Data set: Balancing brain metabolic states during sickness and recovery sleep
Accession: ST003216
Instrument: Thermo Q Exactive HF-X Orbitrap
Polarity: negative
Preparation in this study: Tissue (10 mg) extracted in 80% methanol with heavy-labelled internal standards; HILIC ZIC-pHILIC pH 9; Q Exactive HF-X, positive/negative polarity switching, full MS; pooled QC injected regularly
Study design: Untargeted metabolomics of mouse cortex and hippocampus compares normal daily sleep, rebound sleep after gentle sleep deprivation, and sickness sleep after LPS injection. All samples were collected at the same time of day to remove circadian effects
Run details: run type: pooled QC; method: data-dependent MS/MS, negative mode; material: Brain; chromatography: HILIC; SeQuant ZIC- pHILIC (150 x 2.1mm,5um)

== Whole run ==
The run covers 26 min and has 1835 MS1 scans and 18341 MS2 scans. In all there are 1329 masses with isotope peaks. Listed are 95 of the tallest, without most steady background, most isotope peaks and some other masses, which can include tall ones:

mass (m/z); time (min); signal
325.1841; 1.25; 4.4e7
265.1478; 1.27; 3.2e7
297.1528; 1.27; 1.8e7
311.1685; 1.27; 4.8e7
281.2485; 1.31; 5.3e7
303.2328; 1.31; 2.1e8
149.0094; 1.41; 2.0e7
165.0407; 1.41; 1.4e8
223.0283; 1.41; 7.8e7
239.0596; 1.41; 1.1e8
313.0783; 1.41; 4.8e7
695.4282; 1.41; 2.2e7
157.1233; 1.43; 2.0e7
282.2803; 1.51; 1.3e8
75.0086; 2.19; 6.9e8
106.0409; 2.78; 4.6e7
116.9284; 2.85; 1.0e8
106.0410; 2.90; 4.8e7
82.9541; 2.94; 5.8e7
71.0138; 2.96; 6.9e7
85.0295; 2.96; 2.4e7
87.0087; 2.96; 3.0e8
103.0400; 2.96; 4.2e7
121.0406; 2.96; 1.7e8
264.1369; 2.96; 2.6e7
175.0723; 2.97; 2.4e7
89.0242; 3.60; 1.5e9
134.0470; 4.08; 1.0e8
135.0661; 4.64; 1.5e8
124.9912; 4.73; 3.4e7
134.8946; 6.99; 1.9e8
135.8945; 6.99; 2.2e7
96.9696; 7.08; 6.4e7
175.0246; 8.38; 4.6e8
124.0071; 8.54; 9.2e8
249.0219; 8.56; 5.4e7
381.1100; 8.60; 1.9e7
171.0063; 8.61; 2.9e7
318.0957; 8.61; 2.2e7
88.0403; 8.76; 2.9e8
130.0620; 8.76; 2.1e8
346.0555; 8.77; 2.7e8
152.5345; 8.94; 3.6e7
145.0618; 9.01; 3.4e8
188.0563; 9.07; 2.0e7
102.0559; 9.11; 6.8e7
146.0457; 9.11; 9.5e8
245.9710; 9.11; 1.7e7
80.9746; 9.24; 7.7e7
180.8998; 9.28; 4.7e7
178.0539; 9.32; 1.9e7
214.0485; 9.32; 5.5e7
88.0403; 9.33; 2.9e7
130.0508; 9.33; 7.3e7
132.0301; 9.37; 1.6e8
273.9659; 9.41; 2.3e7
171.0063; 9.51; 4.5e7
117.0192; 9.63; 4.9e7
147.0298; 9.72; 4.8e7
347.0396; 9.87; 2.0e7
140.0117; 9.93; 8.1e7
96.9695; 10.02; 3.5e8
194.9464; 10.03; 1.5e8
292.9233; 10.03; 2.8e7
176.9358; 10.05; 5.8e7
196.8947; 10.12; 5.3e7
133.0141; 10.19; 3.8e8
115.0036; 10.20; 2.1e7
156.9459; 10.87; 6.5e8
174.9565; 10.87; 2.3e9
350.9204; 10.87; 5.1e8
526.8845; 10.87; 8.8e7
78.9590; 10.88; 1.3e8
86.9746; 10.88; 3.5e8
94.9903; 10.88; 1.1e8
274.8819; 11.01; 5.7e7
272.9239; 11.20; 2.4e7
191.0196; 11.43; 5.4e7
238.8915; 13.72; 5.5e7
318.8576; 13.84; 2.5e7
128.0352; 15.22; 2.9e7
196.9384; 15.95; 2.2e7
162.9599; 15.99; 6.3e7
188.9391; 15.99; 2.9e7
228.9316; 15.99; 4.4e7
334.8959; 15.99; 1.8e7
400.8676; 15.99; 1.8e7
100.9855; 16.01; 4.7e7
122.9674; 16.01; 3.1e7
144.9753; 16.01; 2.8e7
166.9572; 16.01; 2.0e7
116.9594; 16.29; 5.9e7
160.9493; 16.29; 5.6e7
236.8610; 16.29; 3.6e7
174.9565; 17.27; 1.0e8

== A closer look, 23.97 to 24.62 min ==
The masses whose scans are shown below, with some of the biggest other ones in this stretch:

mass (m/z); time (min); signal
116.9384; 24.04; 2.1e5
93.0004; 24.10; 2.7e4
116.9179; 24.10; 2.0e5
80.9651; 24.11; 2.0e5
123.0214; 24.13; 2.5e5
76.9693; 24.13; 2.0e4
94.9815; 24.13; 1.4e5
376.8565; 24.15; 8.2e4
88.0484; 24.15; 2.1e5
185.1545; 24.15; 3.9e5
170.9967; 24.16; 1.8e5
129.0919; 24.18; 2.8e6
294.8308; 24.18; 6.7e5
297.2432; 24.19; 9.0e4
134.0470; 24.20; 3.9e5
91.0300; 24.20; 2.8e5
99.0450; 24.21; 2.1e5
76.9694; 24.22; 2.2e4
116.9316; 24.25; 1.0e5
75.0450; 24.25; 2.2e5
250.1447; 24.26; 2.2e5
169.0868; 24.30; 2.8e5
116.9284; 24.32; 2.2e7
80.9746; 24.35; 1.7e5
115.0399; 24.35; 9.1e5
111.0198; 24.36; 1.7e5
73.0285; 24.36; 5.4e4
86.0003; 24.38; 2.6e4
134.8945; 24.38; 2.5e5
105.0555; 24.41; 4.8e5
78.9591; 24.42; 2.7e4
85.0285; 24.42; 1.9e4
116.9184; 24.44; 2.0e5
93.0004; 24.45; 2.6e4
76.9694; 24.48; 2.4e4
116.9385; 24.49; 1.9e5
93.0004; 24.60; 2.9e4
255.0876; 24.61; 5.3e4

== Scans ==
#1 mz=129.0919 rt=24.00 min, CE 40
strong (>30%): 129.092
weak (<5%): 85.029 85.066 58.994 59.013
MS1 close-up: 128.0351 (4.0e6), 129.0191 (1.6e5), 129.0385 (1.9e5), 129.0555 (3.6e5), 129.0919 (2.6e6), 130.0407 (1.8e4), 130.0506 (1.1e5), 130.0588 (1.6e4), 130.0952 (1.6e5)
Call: Ion C7H13O2-, likely [M-H]- of C7H14O2; structure open. Class: Fatty Acyls.
Peaks:
  59.013 C2H3O2- loss of C5H10
  85.029 C4H5O2- loss of C3H8
  85.066 C5H9O- loss of C2H4O
  129.092 C7H13O2- precursor
Candidates for C7H14O2 [M-H]-, with the chance of each:
  5% 3,4-dimethyl valeric acid, CC(C)C(C)CC(=O)O
  5% 2,2-Dimethylpentanoic acid, CCCC(C)(C)C(=O)O
  4% 2-Ethyl-2-methylbutanoic acid, CCC(C)(CC)C(=O)O
  4% 2,2,3-trimethylbutanoic acid, CC(C)C(C)(C)C(=O)O
  82% something else

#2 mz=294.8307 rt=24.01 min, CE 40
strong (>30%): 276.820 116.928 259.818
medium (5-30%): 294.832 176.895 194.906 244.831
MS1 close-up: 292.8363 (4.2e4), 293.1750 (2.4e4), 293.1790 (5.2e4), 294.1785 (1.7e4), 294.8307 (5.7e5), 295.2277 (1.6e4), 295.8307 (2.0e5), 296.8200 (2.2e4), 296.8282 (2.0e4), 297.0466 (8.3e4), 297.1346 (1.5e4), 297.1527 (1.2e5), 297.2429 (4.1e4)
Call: Reads as inorganic or metal-containing ion.

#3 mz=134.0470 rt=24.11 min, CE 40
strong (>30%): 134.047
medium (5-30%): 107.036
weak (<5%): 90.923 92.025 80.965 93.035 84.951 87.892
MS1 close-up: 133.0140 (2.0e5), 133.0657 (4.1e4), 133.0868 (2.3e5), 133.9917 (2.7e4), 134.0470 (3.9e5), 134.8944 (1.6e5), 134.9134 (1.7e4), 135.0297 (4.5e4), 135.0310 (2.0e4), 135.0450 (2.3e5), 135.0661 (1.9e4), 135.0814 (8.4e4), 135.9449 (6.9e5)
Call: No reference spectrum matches. Formula candidates: C5H4N5- 0.81. Under C5H4N5-: assigned product ions: 107.036 C4H3N4-, 92.025 C4H2N3-. Losses from the precursor: HCN to 107.036.

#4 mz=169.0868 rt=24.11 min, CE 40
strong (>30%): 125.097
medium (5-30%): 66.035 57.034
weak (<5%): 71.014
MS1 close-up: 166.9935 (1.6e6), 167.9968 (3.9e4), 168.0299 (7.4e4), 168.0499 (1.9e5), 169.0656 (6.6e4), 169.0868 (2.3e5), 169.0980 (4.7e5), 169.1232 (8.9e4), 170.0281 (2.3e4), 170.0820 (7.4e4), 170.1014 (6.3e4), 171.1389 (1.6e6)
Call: Ion C9H13O3-, likely [M-H]- of C9H14O3; structure open.
Peaks:
  57.034 C3H5O-
  71.014 C3H3O2- loss of C6H10O
  125.097 C8H13O- loss of CO2
Candidates for C9H14O3 [M-H]-, with the chance of each:
  7% CC(=O)C1CC(C(=O)O)C1(C)C
  7% 2,2-dimethyl-4-oxocyclohexane-1-carboxylic acid, CC1(C)CC(=O)CCC1C(=O)O
  5% 3,3-dimethyl-4-oxocyclohexane-1-carboxylic acid, CC1(C)CC(C(=O)O)CCC1=O
  4% 2,2-dimethyl-5-oxocyclohexane-1-carboxylic acid, CC1(C)CCC(=O)CC1C(=O)O
  3% 1-methyl-2-oxabicyclo[2.2.2]octane-3-carboxylic acid, CC12CCC(CC1)C(C(=O)O)O2
  74% something else

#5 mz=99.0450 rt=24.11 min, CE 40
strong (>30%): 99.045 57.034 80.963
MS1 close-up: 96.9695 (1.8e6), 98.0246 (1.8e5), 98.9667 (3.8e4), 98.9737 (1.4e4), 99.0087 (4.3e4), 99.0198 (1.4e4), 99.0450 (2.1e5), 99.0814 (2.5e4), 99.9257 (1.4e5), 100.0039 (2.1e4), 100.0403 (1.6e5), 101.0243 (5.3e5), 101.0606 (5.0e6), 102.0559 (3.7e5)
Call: Ion C5H7O2-, likely [M-H]- of C5H8O2; structure open. Class: Organooxygen compounds.
Peaks:
  57.034 C3H5O- loss of C2H2O
  99.045 C5H7O2- precursor

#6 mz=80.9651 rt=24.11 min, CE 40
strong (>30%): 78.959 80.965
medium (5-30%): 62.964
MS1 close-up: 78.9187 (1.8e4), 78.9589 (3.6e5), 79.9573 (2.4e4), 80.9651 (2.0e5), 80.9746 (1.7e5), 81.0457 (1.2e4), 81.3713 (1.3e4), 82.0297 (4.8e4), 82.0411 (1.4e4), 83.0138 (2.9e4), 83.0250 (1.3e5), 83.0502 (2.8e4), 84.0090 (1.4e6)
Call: Reads as inorganic or metal-containing ion.

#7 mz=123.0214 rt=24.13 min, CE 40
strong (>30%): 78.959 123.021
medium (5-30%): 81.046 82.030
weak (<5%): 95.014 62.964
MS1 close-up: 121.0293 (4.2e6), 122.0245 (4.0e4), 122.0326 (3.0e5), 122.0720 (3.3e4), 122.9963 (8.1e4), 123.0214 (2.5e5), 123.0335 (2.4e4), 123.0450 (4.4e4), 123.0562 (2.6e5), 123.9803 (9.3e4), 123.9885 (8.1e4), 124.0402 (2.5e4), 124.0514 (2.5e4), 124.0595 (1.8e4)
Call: Ion C3H8O3P-, likely [M-H]- of C3H9O3P; structure open.
Peaks:
  78.959 O3P- loss of C3H8
  123.021 C3H8O3P- precursor
Candidates for C3H9O3P [M-H]-, with the chance of each:
  28% propylphosphonic acid, CCCP(=O)(O)O
  9% propan-2-ylphosphonic acid, CC(C)P(=O)(O)O
  63% something else

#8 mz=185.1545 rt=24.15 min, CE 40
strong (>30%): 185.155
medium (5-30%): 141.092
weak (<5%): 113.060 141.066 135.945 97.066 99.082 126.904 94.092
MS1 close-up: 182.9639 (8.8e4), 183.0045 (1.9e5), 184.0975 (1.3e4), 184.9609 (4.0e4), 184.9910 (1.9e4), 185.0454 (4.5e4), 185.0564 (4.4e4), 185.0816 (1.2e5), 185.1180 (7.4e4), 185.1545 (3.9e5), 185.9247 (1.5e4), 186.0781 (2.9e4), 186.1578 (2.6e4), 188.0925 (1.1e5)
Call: Ion C11H21O2-, likely [M-H]- of C11H22O2; structure open.
Peaks:
  97.066 C6H9O- loss of C5H12O
  99.082 C6H11O- loss of C5H10O
  113.060 C6H9O2- loss of C5H12
  141.092 C8H13O2- loss of C3H8
  185.155 C11H21O2- precursor

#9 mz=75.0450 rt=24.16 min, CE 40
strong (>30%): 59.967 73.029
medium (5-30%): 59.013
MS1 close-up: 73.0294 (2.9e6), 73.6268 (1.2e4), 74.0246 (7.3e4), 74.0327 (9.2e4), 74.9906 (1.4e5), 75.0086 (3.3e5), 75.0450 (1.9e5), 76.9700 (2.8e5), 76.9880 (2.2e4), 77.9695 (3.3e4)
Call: Ion C3H7O2-, likely [M-H]- of C3H8O2; structure open. The spectrum may be mixed.

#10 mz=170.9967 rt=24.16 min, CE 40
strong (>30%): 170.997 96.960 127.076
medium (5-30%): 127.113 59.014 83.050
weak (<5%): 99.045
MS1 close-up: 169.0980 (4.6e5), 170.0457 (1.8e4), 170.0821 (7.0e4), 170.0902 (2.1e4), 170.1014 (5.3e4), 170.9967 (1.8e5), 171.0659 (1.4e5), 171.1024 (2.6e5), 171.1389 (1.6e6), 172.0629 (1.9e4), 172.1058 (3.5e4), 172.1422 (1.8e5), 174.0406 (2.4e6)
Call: Composition C3H7O6S-; not identified further. Class: Organic sulfuric acids and derivatives.
Peaks:
  59.014 C2H3O2-
  96.960 HO4S- loss of C3H6O2
  170.997 C3H7O6S- precursor

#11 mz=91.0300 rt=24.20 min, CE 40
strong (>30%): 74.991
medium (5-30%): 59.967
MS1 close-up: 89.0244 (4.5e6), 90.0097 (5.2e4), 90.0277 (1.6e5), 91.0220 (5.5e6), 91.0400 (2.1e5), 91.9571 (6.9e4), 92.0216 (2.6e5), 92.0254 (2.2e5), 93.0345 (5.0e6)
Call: Best ion formula, uncertain: C5H3N2-. Another ion of the same compound would help confirm this. Much of the strong signal is not assigned to this ion. The spectrum may be mixed.

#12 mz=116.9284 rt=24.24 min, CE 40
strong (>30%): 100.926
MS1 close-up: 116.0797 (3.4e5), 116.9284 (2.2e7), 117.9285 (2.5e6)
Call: Reads as inorganic or metal-containing ion.

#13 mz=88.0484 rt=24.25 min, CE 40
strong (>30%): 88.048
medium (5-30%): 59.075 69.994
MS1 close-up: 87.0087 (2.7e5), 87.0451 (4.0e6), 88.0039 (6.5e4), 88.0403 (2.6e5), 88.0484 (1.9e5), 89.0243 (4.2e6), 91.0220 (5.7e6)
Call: Best ion formula, uncertain: C4H7O2-. What was isolated is the M+1 isotope of that ion. The spectrum may be mixed.

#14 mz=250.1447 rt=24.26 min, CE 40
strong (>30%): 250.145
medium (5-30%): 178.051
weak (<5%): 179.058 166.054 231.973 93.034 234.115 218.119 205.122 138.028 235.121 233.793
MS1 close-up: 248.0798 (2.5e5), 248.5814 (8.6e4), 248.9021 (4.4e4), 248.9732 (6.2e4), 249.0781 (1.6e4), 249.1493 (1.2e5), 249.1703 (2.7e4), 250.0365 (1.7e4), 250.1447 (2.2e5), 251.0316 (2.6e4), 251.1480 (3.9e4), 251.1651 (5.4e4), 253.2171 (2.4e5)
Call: Ion C14H20NO3-, likely [M-H]- of C14H21NO3; structure open.
Peaks:
  93.034 C6H5O-
  178.051 C9H8NO3- loss of C5H12
  179.058 C9H9NO3-•
  205.122 C13H17O2- loss of CH3NO
  218.119 C13H16NO2- loss of CH4O
  235.121 C13H17NO3-•
  250.145 C14H20NO3- precursor

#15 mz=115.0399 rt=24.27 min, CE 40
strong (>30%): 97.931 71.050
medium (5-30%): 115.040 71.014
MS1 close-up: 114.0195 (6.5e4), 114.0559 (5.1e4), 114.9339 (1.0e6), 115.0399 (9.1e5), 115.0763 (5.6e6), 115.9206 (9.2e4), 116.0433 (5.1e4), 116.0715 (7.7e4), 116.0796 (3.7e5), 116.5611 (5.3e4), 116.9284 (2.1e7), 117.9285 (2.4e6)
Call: Ion C5H7O3-, likely [M-H]- of C5H8O3; structure open. The spectrum may be mixed.

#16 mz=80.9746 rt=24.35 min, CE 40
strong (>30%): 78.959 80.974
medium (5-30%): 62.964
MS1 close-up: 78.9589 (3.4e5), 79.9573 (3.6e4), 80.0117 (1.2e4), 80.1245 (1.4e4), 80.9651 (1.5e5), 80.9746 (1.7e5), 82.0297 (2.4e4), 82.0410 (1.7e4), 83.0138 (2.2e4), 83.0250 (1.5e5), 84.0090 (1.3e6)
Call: Reads as inorganic or metal-containing ion.

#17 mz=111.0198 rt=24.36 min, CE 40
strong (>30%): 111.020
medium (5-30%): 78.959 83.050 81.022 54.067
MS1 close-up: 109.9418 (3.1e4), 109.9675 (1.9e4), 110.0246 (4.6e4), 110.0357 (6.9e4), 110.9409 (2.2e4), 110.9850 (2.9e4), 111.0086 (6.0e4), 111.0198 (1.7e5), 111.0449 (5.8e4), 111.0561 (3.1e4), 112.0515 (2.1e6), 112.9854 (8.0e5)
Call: Ion C4H3N2O2-, likely [M-H]- of C4H4N2O2; structure open. The spectrum may be mixed.

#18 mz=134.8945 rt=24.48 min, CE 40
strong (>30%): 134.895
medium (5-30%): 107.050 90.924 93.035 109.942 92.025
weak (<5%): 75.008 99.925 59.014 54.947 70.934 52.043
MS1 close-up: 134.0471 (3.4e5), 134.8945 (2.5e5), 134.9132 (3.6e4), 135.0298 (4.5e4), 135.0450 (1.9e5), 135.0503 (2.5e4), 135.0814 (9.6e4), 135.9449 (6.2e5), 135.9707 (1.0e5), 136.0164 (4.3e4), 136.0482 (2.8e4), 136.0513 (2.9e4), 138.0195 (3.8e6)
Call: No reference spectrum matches. Formula: undetermined. The spectrum may be mixed.

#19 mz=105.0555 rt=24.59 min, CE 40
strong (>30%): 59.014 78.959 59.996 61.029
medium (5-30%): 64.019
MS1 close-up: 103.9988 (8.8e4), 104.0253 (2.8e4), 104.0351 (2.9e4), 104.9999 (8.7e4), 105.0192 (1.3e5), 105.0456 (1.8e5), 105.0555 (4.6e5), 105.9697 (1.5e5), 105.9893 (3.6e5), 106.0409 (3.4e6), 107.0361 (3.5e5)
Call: Tentatively Diethylene glycol, OCCOCCO or a related isomer (C4H10O3, [M-H]-). Class: Organooxygen compounds.
Peaks:
  59.014 C2H3O2- loss of C2H6O
  61.029 C2H5O2- loss of C2H4O
Candidates for C4H10O3 [M-H]-, with the chance of each:
  47% Diethylene glycol, OCCOCCO
  53% something else

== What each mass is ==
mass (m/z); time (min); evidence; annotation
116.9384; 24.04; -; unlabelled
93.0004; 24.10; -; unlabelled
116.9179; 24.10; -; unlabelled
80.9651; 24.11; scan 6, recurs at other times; probably an inorganic or metal-containing ion (perhaps background, or a peak's tail)
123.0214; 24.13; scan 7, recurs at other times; probably C3H9O3P [M-H]- (perhaps background, or a peak's tail)
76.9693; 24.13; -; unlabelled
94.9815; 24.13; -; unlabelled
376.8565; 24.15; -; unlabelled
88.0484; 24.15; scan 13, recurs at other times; perhaps an isotope peak of C4H7O2- (perhaps background, or a peak's tail)
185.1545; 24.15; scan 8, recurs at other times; probably C11H22O2 [M-H]- (perhaps background, or a peak's tail)
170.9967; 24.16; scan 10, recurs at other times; C3H7O6S- (perhaps background, or a peak's tail)
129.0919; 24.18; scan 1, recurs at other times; probably C7H14O2 [M-H]- (perhaps background, or a peak's tail)
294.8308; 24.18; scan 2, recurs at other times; probably an inorganic or metal-containing ion (perhaps background, or a peak's tail)
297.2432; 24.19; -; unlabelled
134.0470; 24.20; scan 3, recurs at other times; unlabelled (perhaps background, or a peak's tail)
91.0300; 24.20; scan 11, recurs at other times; tentatively C5H3N2- (the spectrum may be mixed) (perhaps background, or a peak's tail)
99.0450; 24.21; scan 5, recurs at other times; probably C5H8O2 [M-H]- (perhaps background, or a peak's tail)
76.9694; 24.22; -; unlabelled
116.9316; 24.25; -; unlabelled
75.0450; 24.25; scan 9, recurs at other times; probably C3H8O2 [M-H]- (the spectrum may be mixed) (perhaps background, or a peak's tail)
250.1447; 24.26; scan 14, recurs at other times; probably C14H21NO3 [M-H]- (perhaps background, or a peak's tail)
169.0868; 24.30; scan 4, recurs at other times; probably C9H14O3 [M-H]- (perhaps background, or a peak's tail)
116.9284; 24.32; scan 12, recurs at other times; probably an inorganic or metal-containing ion (perhaps background, or a peak's tail)
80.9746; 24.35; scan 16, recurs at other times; probably an inorganic or metal-containing ion (perhaps background, or a peak's tail)
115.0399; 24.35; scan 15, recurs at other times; probably C5H8O3 [M-H]- (the spectrum may be mixed) (perhaps background, or a peak's tail)
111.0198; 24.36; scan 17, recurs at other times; probably C4H4N2O2 [M-H]- (the spectrum may be mixed) (perhaps background, or a peak's tail)
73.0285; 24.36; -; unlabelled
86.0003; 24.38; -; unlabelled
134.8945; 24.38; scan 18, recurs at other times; unlabelled (perhaps background, or a peak's tail)
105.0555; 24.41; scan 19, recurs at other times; tentatively Diethylene glycol or an isomer, C4H10O3 [M-H]-, usually a lab contaminant (perhaps background, or a peak's tail)
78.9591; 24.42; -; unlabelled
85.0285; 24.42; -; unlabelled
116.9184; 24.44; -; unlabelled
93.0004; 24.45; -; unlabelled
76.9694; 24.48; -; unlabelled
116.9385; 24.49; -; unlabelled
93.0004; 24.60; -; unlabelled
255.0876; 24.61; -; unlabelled